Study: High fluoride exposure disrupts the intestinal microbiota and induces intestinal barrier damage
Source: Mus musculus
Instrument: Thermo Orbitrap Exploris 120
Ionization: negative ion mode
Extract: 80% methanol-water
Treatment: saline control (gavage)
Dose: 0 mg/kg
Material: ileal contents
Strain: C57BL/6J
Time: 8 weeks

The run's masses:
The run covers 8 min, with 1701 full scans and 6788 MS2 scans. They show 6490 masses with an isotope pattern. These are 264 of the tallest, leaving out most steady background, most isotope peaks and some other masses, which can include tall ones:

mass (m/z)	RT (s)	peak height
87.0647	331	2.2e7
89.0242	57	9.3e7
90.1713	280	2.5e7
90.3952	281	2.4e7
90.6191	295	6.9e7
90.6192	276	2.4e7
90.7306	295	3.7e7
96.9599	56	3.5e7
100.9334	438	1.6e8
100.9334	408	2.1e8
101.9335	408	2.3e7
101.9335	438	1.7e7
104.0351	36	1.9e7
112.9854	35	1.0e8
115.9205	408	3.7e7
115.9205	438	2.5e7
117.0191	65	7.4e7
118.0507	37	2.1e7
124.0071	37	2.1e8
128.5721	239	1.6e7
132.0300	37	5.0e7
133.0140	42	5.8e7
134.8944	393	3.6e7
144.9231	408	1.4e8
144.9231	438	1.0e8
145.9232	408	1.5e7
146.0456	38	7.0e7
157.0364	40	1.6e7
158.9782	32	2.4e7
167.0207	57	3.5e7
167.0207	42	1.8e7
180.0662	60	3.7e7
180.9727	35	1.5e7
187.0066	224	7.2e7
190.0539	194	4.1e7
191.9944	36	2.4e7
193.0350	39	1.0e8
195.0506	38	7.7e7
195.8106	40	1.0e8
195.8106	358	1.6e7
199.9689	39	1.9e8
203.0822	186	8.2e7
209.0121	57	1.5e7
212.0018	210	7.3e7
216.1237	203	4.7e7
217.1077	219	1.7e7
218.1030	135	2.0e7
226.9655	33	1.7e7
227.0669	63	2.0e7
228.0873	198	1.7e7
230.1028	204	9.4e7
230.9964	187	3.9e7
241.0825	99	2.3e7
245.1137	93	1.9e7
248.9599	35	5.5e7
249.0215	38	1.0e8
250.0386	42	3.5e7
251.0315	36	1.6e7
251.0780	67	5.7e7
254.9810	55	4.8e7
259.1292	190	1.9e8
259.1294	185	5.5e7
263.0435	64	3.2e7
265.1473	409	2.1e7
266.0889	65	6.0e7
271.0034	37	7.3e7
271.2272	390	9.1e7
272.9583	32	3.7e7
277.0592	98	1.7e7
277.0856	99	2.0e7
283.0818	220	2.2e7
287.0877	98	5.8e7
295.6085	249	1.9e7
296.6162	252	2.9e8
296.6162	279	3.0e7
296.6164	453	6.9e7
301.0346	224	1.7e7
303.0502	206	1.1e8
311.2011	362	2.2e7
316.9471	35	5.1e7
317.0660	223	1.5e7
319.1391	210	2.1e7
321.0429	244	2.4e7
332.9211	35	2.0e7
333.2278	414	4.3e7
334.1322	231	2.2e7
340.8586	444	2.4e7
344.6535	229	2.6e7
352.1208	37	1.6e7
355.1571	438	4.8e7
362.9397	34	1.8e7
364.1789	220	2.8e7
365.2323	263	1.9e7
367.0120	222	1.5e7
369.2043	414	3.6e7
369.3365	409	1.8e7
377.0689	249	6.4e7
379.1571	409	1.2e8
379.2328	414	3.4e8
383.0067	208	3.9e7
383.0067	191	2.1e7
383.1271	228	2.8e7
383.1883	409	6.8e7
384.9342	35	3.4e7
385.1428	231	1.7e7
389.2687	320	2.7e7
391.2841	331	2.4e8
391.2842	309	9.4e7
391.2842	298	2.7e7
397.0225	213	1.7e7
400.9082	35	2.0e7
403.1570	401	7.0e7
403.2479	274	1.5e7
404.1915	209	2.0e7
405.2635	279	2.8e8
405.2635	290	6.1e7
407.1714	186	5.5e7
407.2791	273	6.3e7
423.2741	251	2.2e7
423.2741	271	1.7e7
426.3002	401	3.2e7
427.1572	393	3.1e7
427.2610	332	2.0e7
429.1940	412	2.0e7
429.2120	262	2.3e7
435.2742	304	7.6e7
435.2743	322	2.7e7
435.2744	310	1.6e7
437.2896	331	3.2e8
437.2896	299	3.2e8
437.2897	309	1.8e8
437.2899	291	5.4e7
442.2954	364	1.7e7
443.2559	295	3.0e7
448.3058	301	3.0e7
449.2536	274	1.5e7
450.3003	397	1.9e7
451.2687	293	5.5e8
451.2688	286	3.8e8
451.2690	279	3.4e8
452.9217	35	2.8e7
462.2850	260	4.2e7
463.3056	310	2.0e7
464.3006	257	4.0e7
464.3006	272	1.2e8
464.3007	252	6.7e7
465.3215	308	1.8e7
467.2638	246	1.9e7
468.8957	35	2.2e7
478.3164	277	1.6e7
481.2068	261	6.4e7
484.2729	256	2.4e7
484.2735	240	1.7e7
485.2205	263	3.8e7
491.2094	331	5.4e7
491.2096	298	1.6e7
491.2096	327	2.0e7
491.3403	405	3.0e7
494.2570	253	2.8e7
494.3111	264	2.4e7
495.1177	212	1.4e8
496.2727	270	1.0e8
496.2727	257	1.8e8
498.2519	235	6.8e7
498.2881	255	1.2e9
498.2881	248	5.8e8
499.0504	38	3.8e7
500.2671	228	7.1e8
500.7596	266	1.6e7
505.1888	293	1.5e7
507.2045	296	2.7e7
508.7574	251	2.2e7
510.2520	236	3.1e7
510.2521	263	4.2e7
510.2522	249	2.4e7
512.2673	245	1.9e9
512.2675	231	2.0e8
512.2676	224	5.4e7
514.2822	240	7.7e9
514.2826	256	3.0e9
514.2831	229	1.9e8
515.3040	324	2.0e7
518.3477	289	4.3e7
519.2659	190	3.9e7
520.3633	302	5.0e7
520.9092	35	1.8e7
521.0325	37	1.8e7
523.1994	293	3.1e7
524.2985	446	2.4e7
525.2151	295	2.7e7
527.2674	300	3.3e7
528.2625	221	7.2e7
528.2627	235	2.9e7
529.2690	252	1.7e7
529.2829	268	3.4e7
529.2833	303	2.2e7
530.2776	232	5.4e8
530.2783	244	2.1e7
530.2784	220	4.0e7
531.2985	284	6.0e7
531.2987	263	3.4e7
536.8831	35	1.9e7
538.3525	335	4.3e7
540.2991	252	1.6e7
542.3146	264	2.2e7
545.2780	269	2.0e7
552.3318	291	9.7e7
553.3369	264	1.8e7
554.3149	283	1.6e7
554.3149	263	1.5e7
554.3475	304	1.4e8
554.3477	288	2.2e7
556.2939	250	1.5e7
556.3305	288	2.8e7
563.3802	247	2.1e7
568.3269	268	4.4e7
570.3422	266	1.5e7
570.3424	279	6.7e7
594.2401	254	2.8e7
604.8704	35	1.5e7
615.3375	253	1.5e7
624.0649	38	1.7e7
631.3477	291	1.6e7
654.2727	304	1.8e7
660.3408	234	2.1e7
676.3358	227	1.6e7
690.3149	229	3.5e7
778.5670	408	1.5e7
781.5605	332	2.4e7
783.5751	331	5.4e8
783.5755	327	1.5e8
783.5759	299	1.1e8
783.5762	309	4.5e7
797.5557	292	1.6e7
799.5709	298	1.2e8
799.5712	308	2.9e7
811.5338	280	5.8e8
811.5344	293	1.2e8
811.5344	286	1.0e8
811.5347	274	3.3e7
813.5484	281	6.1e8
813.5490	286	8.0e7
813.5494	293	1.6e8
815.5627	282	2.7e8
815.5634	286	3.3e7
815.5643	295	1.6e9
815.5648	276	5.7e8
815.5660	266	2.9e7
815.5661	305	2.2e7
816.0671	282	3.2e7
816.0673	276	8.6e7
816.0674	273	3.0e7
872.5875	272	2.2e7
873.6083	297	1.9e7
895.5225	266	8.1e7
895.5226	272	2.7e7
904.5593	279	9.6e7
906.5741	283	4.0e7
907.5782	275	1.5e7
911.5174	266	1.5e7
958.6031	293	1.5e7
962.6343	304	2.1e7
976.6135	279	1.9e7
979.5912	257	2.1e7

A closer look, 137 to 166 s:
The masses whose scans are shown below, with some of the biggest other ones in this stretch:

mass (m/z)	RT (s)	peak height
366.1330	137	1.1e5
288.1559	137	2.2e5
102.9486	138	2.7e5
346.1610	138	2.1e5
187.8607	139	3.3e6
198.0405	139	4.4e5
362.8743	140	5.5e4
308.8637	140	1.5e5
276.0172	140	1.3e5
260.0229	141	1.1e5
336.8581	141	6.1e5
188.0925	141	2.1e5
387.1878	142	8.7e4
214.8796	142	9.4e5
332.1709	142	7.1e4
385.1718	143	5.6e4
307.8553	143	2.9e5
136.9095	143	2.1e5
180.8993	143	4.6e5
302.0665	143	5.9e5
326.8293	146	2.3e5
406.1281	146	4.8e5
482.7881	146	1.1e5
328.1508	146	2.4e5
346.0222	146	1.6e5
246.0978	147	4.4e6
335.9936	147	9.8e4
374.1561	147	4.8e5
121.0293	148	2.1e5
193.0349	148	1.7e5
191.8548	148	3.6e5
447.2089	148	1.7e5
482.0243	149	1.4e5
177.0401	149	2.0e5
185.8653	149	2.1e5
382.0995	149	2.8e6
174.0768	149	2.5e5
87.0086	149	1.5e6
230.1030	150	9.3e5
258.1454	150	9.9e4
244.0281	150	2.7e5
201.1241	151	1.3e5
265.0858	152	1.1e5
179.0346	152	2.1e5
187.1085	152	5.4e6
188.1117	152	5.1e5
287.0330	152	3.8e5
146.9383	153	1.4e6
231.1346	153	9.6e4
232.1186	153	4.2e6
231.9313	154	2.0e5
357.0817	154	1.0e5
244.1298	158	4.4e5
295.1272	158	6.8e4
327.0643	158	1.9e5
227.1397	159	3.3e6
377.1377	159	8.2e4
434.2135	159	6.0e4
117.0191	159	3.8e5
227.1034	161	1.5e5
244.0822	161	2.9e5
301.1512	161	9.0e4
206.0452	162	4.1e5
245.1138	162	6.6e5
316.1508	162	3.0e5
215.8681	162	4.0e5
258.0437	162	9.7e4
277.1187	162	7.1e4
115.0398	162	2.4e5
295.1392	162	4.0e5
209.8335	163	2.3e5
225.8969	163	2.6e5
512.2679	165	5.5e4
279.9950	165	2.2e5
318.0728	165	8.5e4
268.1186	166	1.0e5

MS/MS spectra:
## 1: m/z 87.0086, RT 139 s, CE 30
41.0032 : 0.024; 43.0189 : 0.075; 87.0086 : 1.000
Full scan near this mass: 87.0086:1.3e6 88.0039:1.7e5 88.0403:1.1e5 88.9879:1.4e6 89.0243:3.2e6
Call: Ion formula C3H3O3-; adduct and structure open. (p = 1.00).
Peak assignments: 41.0032 C2HO- (CH2O2 lost) | 43.0189 C2H3O- (CO2 lost) | 87.0086 C3H3O3- (precursor)

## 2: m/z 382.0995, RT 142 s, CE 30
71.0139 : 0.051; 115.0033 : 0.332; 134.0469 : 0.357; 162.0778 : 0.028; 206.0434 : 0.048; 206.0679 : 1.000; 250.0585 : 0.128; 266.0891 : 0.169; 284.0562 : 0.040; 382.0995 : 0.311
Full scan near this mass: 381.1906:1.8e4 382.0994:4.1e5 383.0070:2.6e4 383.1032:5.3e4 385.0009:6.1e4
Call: Level 2: S-N6-succinyladenosine | C14H17N5O8 | [M-H]- | O=C(O)CC(Nc1ncnc2c1ncn2C1OC(CO)C(O)C1O)C(=O)O.
Peak assignments: 115.0033 C4H3O4- | 134.0469 C5H4N5- deprotonated adenine | 206.0679 C8H8N5O2- | 250.0585 C9H8N5O4- | 266.0891 C10H12N5O4- | 382.0995 C14H16N5O8- (precursor)

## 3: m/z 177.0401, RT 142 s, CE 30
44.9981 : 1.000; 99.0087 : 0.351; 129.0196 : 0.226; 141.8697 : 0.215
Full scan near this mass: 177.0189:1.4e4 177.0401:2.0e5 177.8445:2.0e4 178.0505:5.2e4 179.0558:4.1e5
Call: Ion formula C6H9O6-; adduct and structure open. (p = 1.00).
Peak assignments: 44.9981 CHO2- | 99.0087 C4H3O3- (C2H6O3 lost) | 129.0196 C5H5O4- (CH4O2 lost)

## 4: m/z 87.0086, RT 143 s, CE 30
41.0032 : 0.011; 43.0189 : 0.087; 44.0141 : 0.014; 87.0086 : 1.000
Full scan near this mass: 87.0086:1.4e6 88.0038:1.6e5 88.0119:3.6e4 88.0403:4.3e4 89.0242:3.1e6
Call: Ion formula C3H3O3-; adduct and structure open. (p = 1.00).
Peak assignments: 41.0032 C2HO- (CH2O2 lost) | 43.0189 C2H3O- (CO2 lost) | 87.0086 C3H3O3- (precursor)

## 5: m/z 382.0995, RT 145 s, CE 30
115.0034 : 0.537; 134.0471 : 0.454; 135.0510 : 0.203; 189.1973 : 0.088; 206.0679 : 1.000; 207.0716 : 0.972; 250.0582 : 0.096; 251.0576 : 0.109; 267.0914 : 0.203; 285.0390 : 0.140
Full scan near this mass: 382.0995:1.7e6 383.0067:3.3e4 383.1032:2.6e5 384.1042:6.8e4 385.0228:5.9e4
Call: Tentatively S-N6-succinyladenosine, O=C(O)CC(Nc1ncnc2c1ncn2C1OC(CO)C(O)C1O)C(=O)O (C14H17N5O8, [M-H]-). (p = 0.52). Class: Purine nucleosides.
Peak assignments: 115.0034 C4H3O4- | 134.0471 C5H4N5- | 206.0679 C8H8N5O2- | 250.0582 C9H8N5O4- | 251.0576 C13H7N4O2- | 285.0390 C13H7N3O5-•
Ranked candidates for C14H17N5O8 [M-H]-: S-N6-succinyladenosine, O=C(O)CC(Nc1ncnc2c1ncn2C1OC(CO)C(O)C1O)C(=O)O, p=0.52 | not listed, p=0.48

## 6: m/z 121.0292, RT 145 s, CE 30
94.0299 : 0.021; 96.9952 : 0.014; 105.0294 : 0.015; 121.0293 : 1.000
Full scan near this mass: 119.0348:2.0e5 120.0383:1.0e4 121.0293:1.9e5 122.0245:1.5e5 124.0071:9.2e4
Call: Ion formula C7H5O2-; adduct and structure open.

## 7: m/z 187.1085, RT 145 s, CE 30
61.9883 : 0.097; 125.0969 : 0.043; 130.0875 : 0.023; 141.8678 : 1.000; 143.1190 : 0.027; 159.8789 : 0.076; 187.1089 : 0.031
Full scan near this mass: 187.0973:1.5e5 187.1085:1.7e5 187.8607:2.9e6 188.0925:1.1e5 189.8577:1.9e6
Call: Ion formula C8H15N2O3-; adduct and structure open. Much of the strong signal is not assigned to this ion. The spectrum may be mixed.

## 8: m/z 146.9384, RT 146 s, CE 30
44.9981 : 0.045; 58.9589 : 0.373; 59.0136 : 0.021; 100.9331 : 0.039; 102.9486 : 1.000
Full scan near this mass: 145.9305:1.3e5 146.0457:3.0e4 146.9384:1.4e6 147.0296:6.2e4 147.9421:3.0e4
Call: Probably not a sample metabolite as such: iron adduct ion, FeC2H3O4-. (p = 0.97)

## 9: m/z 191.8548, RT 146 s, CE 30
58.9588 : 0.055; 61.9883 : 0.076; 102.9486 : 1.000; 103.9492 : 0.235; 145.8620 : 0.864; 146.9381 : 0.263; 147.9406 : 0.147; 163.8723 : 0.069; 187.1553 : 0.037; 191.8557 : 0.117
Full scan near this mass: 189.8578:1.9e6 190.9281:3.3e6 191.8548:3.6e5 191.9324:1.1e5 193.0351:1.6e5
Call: Likely inorganic or metal-containing ion. (p = 0.80)

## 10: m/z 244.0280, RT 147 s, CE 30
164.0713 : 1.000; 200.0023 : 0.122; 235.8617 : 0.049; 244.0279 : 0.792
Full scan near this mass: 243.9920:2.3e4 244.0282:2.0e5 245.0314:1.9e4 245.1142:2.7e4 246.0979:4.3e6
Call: Likely formula C9H11NO5S ([M-H]-, ion C9H10NO5S-). (p = 0.73).
Peak assignments: 164.0713 C9H10NO2- (SO3 lost) | 200.0023 C7H6NO4S- (C2H4O lost) | 244.0279 C9H10NO5S- (precursor)

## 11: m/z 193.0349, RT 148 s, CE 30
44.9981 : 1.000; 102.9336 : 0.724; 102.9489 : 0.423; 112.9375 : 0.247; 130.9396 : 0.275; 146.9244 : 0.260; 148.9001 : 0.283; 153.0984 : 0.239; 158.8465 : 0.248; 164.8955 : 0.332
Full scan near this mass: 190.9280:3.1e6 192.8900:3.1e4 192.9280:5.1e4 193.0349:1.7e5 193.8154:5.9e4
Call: Best ion formula, uncertain: C6H9O7-. Much of the strong signal is not assigned to this ion.

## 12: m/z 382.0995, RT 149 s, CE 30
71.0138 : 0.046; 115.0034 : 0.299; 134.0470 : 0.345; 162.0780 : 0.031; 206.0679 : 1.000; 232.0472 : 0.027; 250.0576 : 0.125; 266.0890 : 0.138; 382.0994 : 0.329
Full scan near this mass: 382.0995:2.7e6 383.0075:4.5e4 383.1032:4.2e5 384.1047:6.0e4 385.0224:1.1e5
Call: Putatively S-N6-succinyladenosine (C14H17N5O8, [M-H]-): n1cnc(NC(CC(=O)O)C(=O)O)c2ncn(C3OC(CO)C(O)C3O)c12 Isomers are not excluded.
Peak assignments: 71.0138 C3H3O2- | 115.0034 C4H3O4- | 134.0470 C5H4N5- deprotonated adenine | 162.0780 C7H8N5- | 206.0679 C8H8N5O2- | 232.0472 C9H6N5O3- | 250.0576 C9H8N5O4- | 266.0890 C10H12N5O4- | 382.0994 C14H16N5O8- (precursor)

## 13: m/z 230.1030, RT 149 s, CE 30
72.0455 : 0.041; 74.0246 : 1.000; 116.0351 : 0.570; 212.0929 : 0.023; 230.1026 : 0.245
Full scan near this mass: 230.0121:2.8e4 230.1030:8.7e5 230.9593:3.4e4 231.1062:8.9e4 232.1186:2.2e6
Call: Likely formula C10H17NO5 ([M-H]-, ion C10H16NO5-). (p = 0.89). Class: Carboxylic acids and derivatives.
Peak assignments: 72.0455 C3H6NO- | 74.0246 C2H4NO2- | 116.0351 C4H6NO3- | 230.1026 C10H16NO5- (precursor)

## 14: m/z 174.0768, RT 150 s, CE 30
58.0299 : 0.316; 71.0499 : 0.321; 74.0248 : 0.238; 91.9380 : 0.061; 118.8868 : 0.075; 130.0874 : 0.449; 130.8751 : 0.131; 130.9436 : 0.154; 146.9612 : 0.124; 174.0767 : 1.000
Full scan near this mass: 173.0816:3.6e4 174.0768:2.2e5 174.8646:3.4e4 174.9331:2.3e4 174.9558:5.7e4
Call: Likely formula C7H13NO4 ([M-H]-, ion C7H12NO4-). (p = 0.99). Class: Carboxylic acids and derivatives.
Peak assignments: 58.0299 C2H4NO- | 71.0499 C4H7O- | 74.0248 C2H4NO2- | 130.0874 C6H12NO2- (CO2 lost) | 174.0767 C7H12NO4- (precursor)

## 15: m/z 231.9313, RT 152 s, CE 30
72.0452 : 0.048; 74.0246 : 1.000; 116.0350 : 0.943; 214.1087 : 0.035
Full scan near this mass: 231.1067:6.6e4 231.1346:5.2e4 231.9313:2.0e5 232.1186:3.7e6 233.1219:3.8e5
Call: Likely inorganic or metal-containing ion. A better scan would help confirm this. (p = 0.78) The spectrum may be mixed.

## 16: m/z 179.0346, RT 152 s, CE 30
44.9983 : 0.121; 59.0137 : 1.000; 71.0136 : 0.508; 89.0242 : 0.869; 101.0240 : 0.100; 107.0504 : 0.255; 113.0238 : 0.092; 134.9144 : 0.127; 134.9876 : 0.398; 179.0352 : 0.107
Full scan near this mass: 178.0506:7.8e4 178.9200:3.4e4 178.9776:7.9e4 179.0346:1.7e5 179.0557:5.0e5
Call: Ion formula C9H7O4-; adduct and structure open. (p = 1.00).
Peak assignments: 44.9983 CHO2- | 59.0137 C2H3O2- | 71.0136 C3H3O2- | 107.0504 C7H7O- (C2O3 lost) | 113.0238 C5H5O3- (C4H2O lost) | 179.0352 C9H7O4- (precursor)

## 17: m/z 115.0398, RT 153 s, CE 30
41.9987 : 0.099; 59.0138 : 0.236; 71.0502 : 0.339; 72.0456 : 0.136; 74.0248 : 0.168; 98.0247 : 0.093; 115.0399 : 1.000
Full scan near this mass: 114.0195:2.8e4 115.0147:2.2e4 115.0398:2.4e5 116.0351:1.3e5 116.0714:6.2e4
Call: Likely formula C5H8O3 ([M-H]-, ion C5H7O3-). A better scan would help confirm this. (p = 0.91).
Peak assignments: 59.0138 C2H3O2- (C3H4O lost) | 71.0502 C4H7O- (CO2 lost) | 115.0399 C5H7O3- (precursor)

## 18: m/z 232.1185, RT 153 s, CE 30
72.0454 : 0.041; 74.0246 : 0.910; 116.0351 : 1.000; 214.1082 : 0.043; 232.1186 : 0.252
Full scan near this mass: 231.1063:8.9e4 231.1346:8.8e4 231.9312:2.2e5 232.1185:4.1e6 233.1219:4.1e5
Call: Ion formula C10H18NO5-; adduct and structure open. (p = 1.00). Class: Carboxylic acids and derivatives.
Peak assignments: 72.0454 C3H6NO- | 74.0246 C2H4NO2- | 116.0351 C4H6NO3- | 214.1082 C10H16NO4- (H2O lost) | 232.1186 C10H18NO5- (precursor)

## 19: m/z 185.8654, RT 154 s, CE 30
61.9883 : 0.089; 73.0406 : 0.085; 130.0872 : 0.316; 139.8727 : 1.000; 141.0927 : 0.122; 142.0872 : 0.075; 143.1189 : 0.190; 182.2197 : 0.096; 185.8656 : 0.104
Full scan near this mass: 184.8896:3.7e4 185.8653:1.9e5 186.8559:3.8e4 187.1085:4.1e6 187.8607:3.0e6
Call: Likely inorganic or metal-containing ion. A better scan would help confirm this. (p = 0.78)

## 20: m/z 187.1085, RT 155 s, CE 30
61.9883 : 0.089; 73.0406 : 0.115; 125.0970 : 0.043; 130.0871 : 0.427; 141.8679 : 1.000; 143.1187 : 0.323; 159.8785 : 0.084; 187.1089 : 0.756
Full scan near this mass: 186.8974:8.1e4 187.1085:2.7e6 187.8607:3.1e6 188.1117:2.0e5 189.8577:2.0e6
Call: Tentatively Gly-Leu, CC(C)CC(NC(=O)CN)C(=O)O or a related isomer (C8H16N2O3, [M-H]-). The spectrum may be mixed.

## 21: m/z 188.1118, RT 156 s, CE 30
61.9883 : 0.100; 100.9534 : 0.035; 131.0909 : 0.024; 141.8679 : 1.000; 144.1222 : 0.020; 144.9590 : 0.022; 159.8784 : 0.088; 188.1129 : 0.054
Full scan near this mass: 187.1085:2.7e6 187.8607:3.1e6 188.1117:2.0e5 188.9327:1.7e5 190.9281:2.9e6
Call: Ion formula C8H15N2O3-; adduct and structure open. The selected precursor is its M+1 isotope peak. The spectrum may be mixed.

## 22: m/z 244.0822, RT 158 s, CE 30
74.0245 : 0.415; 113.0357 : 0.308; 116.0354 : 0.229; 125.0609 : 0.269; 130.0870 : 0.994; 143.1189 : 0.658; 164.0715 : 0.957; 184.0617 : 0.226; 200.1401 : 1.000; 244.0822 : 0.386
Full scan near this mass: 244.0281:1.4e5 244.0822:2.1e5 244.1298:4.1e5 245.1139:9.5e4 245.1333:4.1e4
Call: Ion formula C10H14NO6-; adduct and structure open. (p = 0.96) Class: Carboxylic acids and derivatives. The spectrum may be mixed.
Peak assignments: 74.0245 C2H4NO2- | 116.0354 C4H6NO3- | 125.0609 C7H9O2- | 130.0870 C6H12NO2- | 164.0715 C9H10NO2- (CH4O4 lost) | 184.0617 C8H10NO4- (C2H4O2 lost) | 244.0822 C10H14NO6- (precursor)

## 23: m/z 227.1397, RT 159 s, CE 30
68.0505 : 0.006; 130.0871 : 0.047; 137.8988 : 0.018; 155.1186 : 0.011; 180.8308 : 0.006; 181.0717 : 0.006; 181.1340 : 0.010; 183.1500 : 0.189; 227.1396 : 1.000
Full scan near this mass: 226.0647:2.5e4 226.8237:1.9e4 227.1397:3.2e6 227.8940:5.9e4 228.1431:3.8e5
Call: Ion formula C11H19N2O3-; adduct and structure open. (p = 1.00). Class: Carboxylic acids and derivatives.
Peak assignments: 130.0871 C6H12NO2- (C5H7NO lost) | 155.1186 C8H15N2O- (C3H4O2 lost) | 181.1340 C10H17N2O- (CH2O2 lost) | 183.1500 C10H19N2O- (CO2 lost) | 227.1396 C11H19N2O3- (precursor)

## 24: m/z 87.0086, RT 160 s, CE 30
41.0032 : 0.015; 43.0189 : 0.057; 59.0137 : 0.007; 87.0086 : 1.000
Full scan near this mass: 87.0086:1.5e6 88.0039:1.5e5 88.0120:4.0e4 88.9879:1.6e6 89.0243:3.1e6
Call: Ion formula C3H3O3-; adduct and structure open. (p = 1.00).
Peak assignments: 41.0032 C2HO- (CH2O2 lost) | 43.0189 C2H3O- (CO2 lost) | 59.0137 C2H3O2- (CO lost) | 87.0086 C3H3O3- (precursor)

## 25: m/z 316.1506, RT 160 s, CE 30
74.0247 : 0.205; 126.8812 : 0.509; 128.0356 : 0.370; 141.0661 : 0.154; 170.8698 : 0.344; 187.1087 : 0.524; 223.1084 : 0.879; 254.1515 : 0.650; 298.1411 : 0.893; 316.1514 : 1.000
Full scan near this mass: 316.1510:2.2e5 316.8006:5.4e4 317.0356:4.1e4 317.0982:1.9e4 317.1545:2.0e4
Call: Likely formula C13H23N3O6 ([M-H]-, ion C13H22N3O6-). (p = 0.99).
Peak assignments: 74.0247 C2H4NO2- | 128.0356 C5H6NO3- | 141.0661 C6H9N2O2- | 187.1087 C8H15N2O3- | 223.1084 C11H15N2O3- (C2H7NO3 lost) | 254.1515 C12H20N3O3- (CH2O3 lost) | 298.1411 C13H20N3O5- (H2O lost) | 316.1514 C13H22N3O6- (precursor)

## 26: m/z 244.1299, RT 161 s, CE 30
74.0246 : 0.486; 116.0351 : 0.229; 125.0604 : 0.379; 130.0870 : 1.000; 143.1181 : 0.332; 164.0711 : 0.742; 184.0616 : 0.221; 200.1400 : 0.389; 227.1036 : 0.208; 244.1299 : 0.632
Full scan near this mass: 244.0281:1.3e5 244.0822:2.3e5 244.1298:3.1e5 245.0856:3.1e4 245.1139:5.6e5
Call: Comes out with scan 23, and together they fit one molecule, C10H18N2O, as [M+HCOO]- there and [M+NO3]- here. The ion is then C10H18N3O4-.
Peak assignments: 74.0246 C2H4NO2- | 116.0351 C4H6NO3- | 125.0604 C7H9O2- | 130.0870 C6H12NO2- | 143.1181 C7H15N2O- | 164.0711 C9H10NO2- | 184.0616 C8H10NO4- (C2H8N2 lost) | 200.1400 C9H18N3O2- (CO2 lost) | 227.1036 C10H15N2O4- (NH3 lost) | 244.1299 C10H18N3O4- (precursor)

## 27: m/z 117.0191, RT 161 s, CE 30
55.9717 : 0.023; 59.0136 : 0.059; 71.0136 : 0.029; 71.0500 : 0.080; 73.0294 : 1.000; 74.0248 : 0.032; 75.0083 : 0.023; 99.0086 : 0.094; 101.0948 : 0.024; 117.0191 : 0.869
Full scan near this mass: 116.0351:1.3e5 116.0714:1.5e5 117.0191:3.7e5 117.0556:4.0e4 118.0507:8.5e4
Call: Ion formula C4H5O4-; adduct and structure open. (p = 1.00).
Peak assignments: 59.0136 C2H3O2- (C2H2O2 lost) | 73.0294 C3H5O2- (CO2 lost) | 99.0086 C4H3O3- (H2O lost) | 117.0191 C4H5O4- (precursor)

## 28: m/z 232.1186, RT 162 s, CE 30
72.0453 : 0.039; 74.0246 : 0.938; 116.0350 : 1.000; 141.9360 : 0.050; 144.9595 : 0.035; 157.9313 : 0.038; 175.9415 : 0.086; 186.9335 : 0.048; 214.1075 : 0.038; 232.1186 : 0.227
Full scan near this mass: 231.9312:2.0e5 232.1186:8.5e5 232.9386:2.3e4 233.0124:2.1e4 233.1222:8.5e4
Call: Ion formula C10H18NO5-; adduct and structure open. (p = 1.00). Class: Carboxylic acids and derivatives.
Peak assignments: 74.0246 C2H4NO2- | 116.0350 C4H6NO3- | 232.1186 C10H18NO5- (precursor)

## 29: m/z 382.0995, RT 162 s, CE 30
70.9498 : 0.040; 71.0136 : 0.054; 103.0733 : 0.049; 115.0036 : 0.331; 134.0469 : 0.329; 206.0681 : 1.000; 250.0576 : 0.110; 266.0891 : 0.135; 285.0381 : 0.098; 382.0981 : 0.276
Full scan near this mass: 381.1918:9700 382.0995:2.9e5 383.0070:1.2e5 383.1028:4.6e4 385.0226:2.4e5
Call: [M-H]-, C14H17N5O8, O=C(O)CC(Nc1ncnc2c1ncn2C1OC(CO)C(O)C1O)C(=O)O, S-N6-succinyladenosine [level 2].
Peak assignments: 115.0036 C4H3O4- | 134.0469 C5H4N5- deprotonated adenine | 206.0681 C8H8N5O2- | 250.0576 C9H8N5O4- | 266.0891 C10H12N5O4- | 382.0981 C14H16N5O8- (precursor)

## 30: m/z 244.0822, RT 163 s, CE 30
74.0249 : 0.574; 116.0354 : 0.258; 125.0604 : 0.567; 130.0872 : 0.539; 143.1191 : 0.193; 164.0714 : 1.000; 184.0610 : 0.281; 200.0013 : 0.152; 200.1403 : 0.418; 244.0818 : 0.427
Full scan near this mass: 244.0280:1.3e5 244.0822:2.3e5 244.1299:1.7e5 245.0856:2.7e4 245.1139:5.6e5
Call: Ion formula C10H14NO6-; adduct and structure open. (p = 0.96). Class: Carboxylic acids and derivatives.
Peak assignments: 74.0249 C2H4NO2- | 116.0354 C4H6NO3- | 125.0604 C7H9O2- | 130.0872 C6H12NO2- | 164.0714 C9H10NO2- (CH4O4 lost) | 184.0610 C8H10NO4- (C2H4O2 lost) | 244.0818 C10H14NO6- (precursor)

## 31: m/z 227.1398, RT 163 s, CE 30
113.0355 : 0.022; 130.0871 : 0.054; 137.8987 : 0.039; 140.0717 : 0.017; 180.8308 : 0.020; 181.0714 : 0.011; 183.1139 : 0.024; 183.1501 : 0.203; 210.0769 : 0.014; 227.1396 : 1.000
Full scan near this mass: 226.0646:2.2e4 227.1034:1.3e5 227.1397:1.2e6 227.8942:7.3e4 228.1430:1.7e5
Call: Ion formula C11H19N2O3-; adduct and structure open. (p = 1.00). Class: Carboxylic acids and derivatives.
Peak assignments: 113.0355 C4H5N2O2- | 130.0871 C6H12NO2- (C5H7NO lost) | 140.0717 C7H10NO2- (C4H9NO lost) | 183.1139 C9H15N2O2- (C2H4O lost) | 183.1501 C10H19N2O- (CO2 lost) | 227.1396 C11H19N2O3- (precursor)

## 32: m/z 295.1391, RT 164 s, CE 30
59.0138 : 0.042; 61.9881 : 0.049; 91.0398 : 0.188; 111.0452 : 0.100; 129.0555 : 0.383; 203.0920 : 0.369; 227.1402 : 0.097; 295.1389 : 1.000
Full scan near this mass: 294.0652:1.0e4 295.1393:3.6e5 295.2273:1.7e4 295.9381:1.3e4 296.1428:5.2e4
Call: Best ion formula, uncertain: C12H23O8-. (p = 0.78).
Peak assignments: 59.0138 C2H3O2- | 91.0398 C3H7O3- | 111.0452 C6H7O2- | 129.0555 C6H9O3- | 203.0920 C9H15O5- (C3H8O3 lost) | 295.1389 C12H23O8- (precursor)

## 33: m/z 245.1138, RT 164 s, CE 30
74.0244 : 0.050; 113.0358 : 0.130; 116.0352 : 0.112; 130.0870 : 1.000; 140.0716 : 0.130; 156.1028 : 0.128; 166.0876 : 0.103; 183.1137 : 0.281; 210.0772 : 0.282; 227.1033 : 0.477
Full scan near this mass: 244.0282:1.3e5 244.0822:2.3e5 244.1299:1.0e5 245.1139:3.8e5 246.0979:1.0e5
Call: Likely formula C10H18N2O5 ([M-H]-, ion C10H17N2O5-). (p = 0.99). Class: Carboxylic acids and derivatives.
Peak assignments: 74.0244 C2H4NO2- | 113.0358 C4H5N2O2- | 116.0352 C4H6NO3- | 130.0870 C6H12NO2- | 140.0716 C7H10NO2- | 156.1028 C8H14NO2- (C2H3NO3 lost) | 166.0876 C9H12NO2- (CH5NO3 lost) | 183.1137 C9H15N2O2- (CH2O3 lost) | 210.0772 C10H12NO4- (H2O + NH3 lost) | 227.1033 C10H15N2O4- (H2O lost)
Ranked candidates for C10H18N2O5 [M-H]-: aspartylleucine, CC(C)CC(NC(=O)C(N)CC(=O)O)C(=O)O, p=0.16 | Asp-Ile, CCC(C)C(NC(=O)C(N)CC(=O)O)C(=O)O, p=0.14 | not listed, p=0.70

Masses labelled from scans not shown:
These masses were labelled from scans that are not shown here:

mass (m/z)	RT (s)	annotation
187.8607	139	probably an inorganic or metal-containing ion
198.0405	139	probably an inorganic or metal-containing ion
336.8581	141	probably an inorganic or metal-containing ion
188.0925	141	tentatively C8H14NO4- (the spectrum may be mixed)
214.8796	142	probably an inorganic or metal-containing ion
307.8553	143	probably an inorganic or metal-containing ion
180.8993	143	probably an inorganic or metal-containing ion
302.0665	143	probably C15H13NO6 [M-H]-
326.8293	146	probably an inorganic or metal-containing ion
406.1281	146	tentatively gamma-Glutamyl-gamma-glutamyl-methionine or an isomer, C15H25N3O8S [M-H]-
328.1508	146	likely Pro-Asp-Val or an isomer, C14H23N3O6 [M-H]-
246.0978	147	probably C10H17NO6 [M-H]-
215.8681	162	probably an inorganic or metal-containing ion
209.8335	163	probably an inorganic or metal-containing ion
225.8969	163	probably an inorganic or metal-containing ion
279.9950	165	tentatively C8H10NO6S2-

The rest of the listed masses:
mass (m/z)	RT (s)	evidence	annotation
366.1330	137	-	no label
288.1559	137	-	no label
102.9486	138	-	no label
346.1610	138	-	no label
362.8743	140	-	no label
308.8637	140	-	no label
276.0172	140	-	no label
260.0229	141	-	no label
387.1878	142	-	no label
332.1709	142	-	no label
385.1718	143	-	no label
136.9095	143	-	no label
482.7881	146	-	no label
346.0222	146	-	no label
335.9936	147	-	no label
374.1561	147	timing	probably [M+HCOO]- of the molecule that gives 328.1508 (likely Pro-Asp-Val or an isomer)
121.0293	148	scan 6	probably C7H5O2-
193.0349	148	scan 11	tentatively C6H9O7- (the spectrum may be mixed)
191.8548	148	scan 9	probably an inorganic or metal-containing ion
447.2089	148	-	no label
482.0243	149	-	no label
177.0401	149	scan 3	C6H9O6-
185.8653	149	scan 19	probably an inorganic or metal-containing ion
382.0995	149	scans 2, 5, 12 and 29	putatively S-N6-succinyladenosine, C14H17N5O8 [M-H]-
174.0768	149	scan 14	probably C7H13NO4 [M-H]-
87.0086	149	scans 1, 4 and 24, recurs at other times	C3H3O3- (perhaps background, or a peak's tail)
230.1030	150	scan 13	probably C10H17NO5 [M-H]-
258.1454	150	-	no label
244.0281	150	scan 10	probably C9H11NO5S [M-H]-
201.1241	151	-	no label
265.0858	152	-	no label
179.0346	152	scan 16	C9H7O4-
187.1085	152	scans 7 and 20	tentatively Gly-Leu or an isomer, C8H16N2O3 [M-H]- (the spectrum may be mixed)
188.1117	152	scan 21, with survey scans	probably an isotope peak of 187.1085
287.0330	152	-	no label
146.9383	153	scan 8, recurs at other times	probably an iron adduct ion (perhaps background, or a peak's tail)
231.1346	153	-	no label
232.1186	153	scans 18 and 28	C10H18NO5-
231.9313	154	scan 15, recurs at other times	probably an inorganic or metal-containing ion (perhaps background, or a peak's tail)
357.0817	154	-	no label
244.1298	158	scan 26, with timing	probably [M+NO3]- of the molecule that gives 227.1397 (C10H18N2O)
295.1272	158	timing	probably [M+HCOO+HCOONa]- of the molecule that gives 227.1397 (C10H18N2O)
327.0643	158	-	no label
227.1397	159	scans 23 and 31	C11H19N2O3-, which with 244.1298 and 295.1272 fits [M+HCOO]- of C10H18N2O
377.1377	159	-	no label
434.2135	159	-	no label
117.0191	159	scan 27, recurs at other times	C4H5O4- (perhaps background, or a peak's tail)
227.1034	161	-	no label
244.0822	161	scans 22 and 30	C10H14NO6- (the spectrum may be mixed)
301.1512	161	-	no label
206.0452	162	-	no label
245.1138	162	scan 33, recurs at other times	probably C10H18N2O5 [M-H]- (perhaps background, or a peak's tail)
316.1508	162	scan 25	probably C13H23N3O6 [M-H]-
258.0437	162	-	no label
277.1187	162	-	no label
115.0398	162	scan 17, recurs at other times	probably C5H8O3 [M-H]- (perhaps background, or a peak's tail)
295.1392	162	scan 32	tentatively C12H23O8-
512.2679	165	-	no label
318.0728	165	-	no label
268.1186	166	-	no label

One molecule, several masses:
- At 146 s, 2 masses probably come from one molecule, likely Pro-Asp-Val or an isomer (C14H23N3O6): 328.1508 [M-H]- and 374.1561 [M+HCOO]-.
- At 159 s, 3 masses probably come from one molecule, C10H18N2O: 227.1397 [M+HCOO]-, 244.1298 [M+NO3]- and 295.1272 [M+HCOO+HCOONa]-.